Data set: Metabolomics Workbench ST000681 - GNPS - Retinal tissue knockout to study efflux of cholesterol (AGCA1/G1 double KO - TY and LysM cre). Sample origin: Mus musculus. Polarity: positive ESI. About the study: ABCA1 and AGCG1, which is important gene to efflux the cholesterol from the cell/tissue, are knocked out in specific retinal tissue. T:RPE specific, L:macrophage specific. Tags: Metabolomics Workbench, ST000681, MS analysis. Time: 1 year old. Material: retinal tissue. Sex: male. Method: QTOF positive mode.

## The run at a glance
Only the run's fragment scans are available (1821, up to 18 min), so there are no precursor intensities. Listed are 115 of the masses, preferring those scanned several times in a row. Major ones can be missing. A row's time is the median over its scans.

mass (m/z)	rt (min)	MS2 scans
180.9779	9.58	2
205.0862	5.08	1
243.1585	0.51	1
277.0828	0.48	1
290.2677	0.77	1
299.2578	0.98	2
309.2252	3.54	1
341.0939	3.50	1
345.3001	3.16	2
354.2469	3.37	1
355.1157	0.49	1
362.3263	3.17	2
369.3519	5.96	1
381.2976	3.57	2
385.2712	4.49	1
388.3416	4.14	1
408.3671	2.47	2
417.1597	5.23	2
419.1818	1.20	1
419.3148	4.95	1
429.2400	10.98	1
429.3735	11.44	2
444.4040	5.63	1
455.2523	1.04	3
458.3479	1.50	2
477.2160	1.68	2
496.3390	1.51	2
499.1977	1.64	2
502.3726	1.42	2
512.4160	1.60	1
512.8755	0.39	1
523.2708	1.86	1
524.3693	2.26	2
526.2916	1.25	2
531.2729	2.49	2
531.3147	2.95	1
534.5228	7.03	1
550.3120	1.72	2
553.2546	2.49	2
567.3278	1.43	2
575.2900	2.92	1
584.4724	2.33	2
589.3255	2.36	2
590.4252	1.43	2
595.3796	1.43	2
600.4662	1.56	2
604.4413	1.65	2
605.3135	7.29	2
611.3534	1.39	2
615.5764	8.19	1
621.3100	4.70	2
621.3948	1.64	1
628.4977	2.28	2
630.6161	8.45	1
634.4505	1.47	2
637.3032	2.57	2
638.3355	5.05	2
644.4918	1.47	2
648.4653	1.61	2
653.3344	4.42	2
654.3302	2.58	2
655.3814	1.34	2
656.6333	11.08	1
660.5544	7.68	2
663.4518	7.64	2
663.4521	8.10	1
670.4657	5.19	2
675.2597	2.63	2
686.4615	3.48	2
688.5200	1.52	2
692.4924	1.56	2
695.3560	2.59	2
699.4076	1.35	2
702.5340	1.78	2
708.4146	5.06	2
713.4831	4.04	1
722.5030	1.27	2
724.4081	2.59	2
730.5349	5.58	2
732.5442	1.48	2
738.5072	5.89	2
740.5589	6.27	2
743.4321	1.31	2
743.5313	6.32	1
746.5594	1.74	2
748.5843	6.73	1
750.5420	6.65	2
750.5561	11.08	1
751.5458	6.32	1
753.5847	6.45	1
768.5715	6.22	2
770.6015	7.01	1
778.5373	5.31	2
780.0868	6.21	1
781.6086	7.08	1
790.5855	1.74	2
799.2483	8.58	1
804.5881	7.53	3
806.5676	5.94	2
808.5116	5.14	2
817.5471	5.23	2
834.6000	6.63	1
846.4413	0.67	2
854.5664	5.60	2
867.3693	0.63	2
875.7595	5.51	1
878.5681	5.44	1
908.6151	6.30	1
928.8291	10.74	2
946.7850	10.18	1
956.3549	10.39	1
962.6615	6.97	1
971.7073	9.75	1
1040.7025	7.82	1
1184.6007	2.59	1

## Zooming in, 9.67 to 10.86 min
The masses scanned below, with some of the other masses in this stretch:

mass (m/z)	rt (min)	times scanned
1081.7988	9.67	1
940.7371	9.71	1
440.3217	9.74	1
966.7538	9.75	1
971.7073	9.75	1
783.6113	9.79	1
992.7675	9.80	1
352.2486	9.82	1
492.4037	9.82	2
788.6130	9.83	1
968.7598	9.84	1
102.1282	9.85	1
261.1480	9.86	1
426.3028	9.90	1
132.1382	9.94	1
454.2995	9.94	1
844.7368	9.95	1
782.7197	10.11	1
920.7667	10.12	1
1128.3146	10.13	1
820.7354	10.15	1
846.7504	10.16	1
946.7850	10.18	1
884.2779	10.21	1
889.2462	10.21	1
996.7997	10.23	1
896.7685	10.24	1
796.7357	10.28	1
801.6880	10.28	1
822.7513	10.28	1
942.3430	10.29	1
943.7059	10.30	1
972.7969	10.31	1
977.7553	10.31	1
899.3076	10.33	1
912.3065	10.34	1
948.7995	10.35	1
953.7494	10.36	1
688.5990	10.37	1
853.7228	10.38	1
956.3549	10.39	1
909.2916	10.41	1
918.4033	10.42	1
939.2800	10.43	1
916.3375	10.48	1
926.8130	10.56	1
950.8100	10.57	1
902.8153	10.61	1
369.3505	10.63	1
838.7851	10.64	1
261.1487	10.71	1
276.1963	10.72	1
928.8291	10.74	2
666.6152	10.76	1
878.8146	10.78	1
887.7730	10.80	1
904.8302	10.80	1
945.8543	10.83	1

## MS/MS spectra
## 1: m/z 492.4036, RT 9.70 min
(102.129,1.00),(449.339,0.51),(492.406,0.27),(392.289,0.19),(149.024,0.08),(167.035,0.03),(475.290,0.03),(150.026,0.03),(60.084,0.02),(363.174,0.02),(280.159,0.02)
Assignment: Best ion formula, uncertain: C30H54NO4+.
Assigned peaks:
102.129 C6H16N+
149.024 C8H5O3+
492.406 C30H54NO4+ precursor

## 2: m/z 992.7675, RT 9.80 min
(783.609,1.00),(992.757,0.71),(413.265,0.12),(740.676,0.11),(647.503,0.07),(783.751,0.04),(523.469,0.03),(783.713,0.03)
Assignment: Ion formula C65H102NO6+; adduct and structure open. This scan alone may not settle the call.

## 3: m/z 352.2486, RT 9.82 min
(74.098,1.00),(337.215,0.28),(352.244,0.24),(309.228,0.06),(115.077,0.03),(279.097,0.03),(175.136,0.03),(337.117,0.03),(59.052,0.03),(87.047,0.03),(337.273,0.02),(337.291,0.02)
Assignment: Best ion formula, uncertain: C20H34NO4+. This scan alone may not settle the call. Some main peaks are unassigned, so the spectrum may be mixed.

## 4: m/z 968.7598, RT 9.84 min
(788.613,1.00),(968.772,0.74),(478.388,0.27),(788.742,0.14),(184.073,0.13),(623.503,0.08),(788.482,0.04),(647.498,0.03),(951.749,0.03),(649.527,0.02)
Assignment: Best ion formula, uncertain: C63H100NO6+. The selected precursor is its M+2 isotope peak.

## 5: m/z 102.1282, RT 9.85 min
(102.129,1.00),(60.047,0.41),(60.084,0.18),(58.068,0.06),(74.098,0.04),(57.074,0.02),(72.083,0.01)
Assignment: Best ion formula, uncertain: C6H16N+.

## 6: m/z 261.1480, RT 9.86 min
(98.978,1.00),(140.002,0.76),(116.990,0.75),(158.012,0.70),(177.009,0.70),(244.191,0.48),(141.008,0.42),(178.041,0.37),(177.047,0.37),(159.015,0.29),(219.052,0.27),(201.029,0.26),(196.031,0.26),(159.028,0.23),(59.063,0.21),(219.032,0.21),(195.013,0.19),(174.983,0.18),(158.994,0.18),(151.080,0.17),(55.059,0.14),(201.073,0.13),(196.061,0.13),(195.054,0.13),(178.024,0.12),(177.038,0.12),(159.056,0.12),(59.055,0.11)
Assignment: Best ion formula, uncertain: C16H21O3+. This scan alone may not settle the call. Some main peaks are unassigned, so the spectrum may be mixed.

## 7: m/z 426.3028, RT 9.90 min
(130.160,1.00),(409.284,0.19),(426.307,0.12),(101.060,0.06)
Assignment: Low-mass fragments fit 130.160 C8H20N+. Tentative formulas, best first: C24H44NO3S+, score 0.46.

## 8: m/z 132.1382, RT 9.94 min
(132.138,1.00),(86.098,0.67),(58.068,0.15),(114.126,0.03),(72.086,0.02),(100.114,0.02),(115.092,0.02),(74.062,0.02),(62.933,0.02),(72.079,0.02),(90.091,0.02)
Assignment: Best ion formula, uncertain: C7H18NO+. The call may need more than this one scan.

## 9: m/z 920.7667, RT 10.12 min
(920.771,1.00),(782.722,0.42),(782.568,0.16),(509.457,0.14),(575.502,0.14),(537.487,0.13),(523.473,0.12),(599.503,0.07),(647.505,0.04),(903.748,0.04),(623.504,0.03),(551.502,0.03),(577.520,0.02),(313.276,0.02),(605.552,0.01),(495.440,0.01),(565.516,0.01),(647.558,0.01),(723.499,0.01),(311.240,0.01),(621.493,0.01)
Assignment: Ion formula C59H102NO6+; adduct and structure open. Class: Glycerolipids.
Assigned peaks:
313.276 C19H37O3+
509.457 C32H61O4+
523.473 C33H63O4+
537.487 C34H65O4+
551.502 C35H67O4+
575.502 C37H67O4+
577.520 C37H69O4+
599.503 C39H67O4+
623.504 C41H67O4+
647.505 C43H67O4+
903.748 C59H99O6+ loss of NH3
920.771 C59H102NO6+ precursor

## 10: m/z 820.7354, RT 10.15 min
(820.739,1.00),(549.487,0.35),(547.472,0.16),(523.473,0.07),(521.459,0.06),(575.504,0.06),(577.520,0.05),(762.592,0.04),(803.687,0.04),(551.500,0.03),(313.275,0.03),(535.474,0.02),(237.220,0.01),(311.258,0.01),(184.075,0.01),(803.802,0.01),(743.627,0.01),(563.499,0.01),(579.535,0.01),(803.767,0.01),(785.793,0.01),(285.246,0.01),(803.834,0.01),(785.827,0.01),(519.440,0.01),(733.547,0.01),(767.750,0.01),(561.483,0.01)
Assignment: Level 3: TG 48:2 | C51H94O6 | [M+NH4]+.
Assigned peaks:
311.258 C19H35O3+
313.275 C19H37O3+
521.459 C33H61O4+
523.473 C33H63O4+
535.474 C34H63O4+
547.472 C35H63O4+
549.487 C35H65O4+
575.504 C37H67O4+
577.520 C37H69O4+
820.739 C51H98NO6+ precursor

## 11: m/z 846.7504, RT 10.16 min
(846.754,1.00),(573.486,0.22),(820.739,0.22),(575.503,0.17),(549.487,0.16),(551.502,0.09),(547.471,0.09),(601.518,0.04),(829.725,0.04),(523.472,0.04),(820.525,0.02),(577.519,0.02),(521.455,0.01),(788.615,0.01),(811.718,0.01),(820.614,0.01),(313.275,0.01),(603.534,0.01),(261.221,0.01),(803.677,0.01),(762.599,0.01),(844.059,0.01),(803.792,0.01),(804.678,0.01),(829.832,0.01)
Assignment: Ion formula C53H100NO6+; adduct and structure open. Class: Glycerolipids.
Assigned peaks:
313.275 C19H37O3+
521.455 C33H61O4+
523.472 C33H63O4+
547.471 C35H63O4+
549.487 C35H65O4+
551.502 C35H67O4+
573.486 C37H65O4+
575.503 C37H67O4+
577.519 C37H69O4+
601.518 C39H69O4+
603.534 C39H71O4+
811.718 C53H95O5+ loss of H2O + NH3
820.739 C51H98NO6+ loss of C2H2
846.754 C53H100NO6+ precursor

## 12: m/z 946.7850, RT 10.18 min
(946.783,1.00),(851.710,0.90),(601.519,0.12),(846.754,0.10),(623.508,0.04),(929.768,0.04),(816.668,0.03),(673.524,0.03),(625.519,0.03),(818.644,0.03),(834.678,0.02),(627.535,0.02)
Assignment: Best ion formula, uncertain: C61H104NO6+.
Assigned peaks:
601.519 C39H69O4+
623.508 C41H67O4+
851.710 C55H95O6+ loss of C6H9N
929.768 C61H101O6+ loss of NH3
946.783 C61H104NO6+ precursor

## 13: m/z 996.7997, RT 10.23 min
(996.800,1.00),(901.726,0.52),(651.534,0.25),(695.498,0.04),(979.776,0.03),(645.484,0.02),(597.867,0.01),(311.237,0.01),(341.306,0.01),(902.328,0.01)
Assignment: Best ion formula, uncertain: C65H106NO6+.
Assigned peaks:
651.534 C43H71O4+
901.726 C59H97O6+ loss of C6H9N
979.776 C65H103O6+ loss of NH3
996.800 C65H106NO6+ precursor

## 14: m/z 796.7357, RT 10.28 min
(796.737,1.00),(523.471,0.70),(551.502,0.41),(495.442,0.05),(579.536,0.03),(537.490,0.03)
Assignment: triacylglycerol; TG 46:0; C49H94O6; [M+NH4]+. Only the total of carbons and double bonds is known.
Assigned peaks:
495.442 C31H59O4+
523.471 C33H63O4+
551.502 C35H67O4+
579.536 C37H71O4+
796.737 C49H98NO6+ precursor

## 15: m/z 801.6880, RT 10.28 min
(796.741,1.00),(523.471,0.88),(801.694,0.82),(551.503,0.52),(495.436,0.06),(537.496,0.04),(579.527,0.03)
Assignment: Appears at about the same time as scan 14, and together they fit one molecule, C49H94O6, as [M+NH4]+ there and [M+Na]+ here. That would make the ion C49H94NaO6+.

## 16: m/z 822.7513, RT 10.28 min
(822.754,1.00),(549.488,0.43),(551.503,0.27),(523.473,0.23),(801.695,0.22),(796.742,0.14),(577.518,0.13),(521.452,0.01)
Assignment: Ion formula C51H100NO6+; adduct and structure open. Class: Glycerolipids.
Assigned peaks:
523.473 C33H63O4+
549.488 C35H65O4+
551.503 C35H67O4+
577.518 C37H69O4+
796.742 C49H98NO6+ loss of C2H2
822.754 C51H100NO6+ precursor

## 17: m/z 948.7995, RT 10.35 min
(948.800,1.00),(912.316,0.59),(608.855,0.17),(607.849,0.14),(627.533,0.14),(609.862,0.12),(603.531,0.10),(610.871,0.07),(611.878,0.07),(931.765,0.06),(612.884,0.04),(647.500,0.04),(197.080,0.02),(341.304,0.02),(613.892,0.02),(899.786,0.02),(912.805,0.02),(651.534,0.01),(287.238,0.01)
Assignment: Lipid: TG 58:8 (C61H102O6, [M+NH4]+).
Assigned peaks:
627.533 C41H71O4+
948.800 C61H106NO6+ precursor

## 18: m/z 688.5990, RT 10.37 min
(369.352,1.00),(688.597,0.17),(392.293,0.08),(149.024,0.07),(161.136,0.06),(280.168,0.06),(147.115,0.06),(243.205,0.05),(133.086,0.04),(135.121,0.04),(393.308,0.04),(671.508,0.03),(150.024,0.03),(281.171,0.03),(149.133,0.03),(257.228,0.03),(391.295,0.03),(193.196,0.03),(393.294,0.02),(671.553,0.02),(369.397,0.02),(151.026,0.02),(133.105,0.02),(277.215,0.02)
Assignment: Level 3: CE 20:5 | C47H74O2 | [M+NH4]+.
Assigned peaks:
369.352 C27H45+
688.597 C47H78NO2+ precursor

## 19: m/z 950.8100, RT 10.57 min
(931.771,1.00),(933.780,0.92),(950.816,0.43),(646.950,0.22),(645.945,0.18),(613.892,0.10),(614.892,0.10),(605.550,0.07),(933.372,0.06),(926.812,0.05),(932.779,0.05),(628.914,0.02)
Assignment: Ion formula C61H108NO6+; adduct and structure open. This scan alone may not settle the call. Some main peaks are unassigned, so the spectrum may be mixed.

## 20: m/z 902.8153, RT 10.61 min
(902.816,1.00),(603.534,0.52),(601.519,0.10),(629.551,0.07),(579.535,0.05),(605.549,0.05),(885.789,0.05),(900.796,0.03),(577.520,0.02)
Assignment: Lipid: TG 54:3 (C57H104O6, [M+NH4]+). Only the total of carbons and double bonds is known.
Assigned peaks:
579.535 C37H71O4+
601.519 C39H69O4+
603.534 C39H71O4+
605.549 C39H73O4+
629.551 C41H73O4+
885.789 C57H105O6+ loss of NH3
902.816 C57H108NO6+ precursor

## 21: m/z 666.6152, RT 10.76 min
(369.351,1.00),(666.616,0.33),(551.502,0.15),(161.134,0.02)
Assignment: [M+NH4]+ of CE 18:2, C45H76O2 (rule-based lipid annotation).
Assigned peaks:
369.351 C27H45+
666.616 C45H80NO2+ precursor

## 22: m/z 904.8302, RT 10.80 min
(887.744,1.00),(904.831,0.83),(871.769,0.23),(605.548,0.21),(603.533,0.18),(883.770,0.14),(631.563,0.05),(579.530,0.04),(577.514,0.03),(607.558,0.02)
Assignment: [M+NH4]+ of TG 54:2, C57H106O6 (rule-based lipid annotation).
Assigned peaks:
603.533 C39H71O4+
904.831 C57H110NO6+ precursor

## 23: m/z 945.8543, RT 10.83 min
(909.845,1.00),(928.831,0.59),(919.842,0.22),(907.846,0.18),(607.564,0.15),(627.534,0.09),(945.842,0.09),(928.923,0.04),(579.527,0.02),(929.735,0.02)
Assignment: Best ion formula, uncertain: C59H113N2O6+. This ion alone may not settle the call.
Assigned peaks:
627.534 C36H71N2O6+
907.846 C56H111N2O6+ loss of C3H2
909.845 C59H109N2O4+ loss of 2 H2O
919.842 C57H111N2O6+ loss of C2H2
928.831 C59H110NO6+ loss of NH3

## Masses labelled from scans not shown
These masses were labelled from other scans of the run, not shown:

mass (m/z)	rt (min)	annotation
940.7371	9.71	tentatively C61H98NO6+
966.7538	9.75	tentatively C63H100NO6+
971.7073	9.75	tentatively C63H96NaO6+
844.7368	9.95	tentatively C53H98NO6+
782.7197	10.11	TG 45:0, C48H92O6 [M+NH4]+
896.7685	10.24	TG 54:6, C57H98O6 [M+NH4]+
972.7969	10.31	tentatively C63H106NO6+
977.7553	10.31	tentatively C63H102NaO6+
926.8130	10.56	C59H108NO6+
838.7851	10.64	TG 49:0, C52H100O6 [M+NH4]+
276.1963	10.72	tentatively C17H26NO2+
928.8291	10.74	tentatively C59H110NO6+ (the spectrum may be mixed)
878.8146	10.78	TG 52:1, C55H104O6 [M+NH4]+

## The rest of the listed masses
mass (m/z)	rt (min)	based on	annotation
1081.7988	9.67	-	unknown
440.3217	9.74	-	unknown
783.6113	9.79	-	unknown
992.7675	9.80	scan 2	probably C65H102NO6+
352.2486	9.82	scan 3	tentatively C20H34NO4+ (the spectrum may be mixed)
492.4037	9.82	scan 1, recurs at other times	tentatively C30H54NO4+ (perhaps background, or a peak's tail)
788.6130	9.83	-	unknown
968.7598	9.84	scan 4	perhaps an isotope peak of C63H100NO6+
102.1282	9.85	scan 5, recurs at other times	tentatively C6H16N+ (perhaps background, or a peak's tail)
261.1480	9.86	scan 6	tentatively C16H21O3+ (the spectrum may be mixed)
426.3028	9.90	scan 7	unknown
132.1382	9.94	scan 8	tentatively C7H18NO+
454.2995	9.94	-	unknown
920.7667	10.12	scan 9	C59H102NO6+
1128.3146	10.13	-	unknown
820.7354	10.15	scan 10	TG 48:2, C51H94O6 [M+NH4]+
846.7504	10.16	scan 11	C53H100NO6+
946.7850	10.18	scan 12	tentatively C61H104NO6+
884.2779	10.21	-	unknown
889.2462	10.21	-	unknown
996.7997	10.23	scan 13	tentatively C65H106NO6+
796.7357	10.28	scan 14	TG 46:0, C49H94O6 [M+NH4]+
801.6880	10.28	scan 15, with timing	probably [M+Na]+ of the molecule that gives 796.7357 (TG 46:0)
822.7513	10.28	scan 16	C51H100NO6+
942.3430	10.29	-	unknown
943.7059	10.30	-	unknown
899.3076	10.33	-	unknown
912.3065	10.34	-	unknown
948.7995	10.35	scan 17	TG 58:8, C61H102O6 [M+NH4]+
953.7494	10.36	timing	probably [M+Na]+ of the molecule that gives 948.7995 (TG 58:8)
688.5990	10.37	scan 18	CE 20:5, C47H74O2 [M+NH4]+
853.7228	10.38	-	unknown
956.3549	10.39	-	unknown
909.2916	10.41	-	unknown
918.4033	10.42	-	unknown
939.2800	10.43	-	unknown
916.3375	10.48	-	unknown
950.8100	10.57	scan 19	probably C61H108NO6+ (the spectrum may be mixed)
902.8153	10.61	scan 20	TG 54:3, C57H104O6 [M+NH4]+
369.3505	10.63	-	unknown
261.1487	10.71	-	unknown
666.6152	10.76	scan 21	CE 18:2, C45H76O2 [M+NH4]+
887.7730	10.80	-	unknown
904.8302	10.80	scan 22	TG 54:2, C57H106O6 [M+NH4]+
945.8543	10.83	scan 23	tentatively C59H113N2O6+

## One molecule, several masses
- At 10.28 min, 2 masses probably come from one molecule, TG 46:0 (C49H94O6): 796.7357 [M+NH4]+ and 801.6880 [M+Na]+.
- At 10.35 min, 2 masses probably come from one molecule, TG 58:8 (C61H102O6): 948.7995 [M+NH4]+ and 953.7494 [M+Na]+.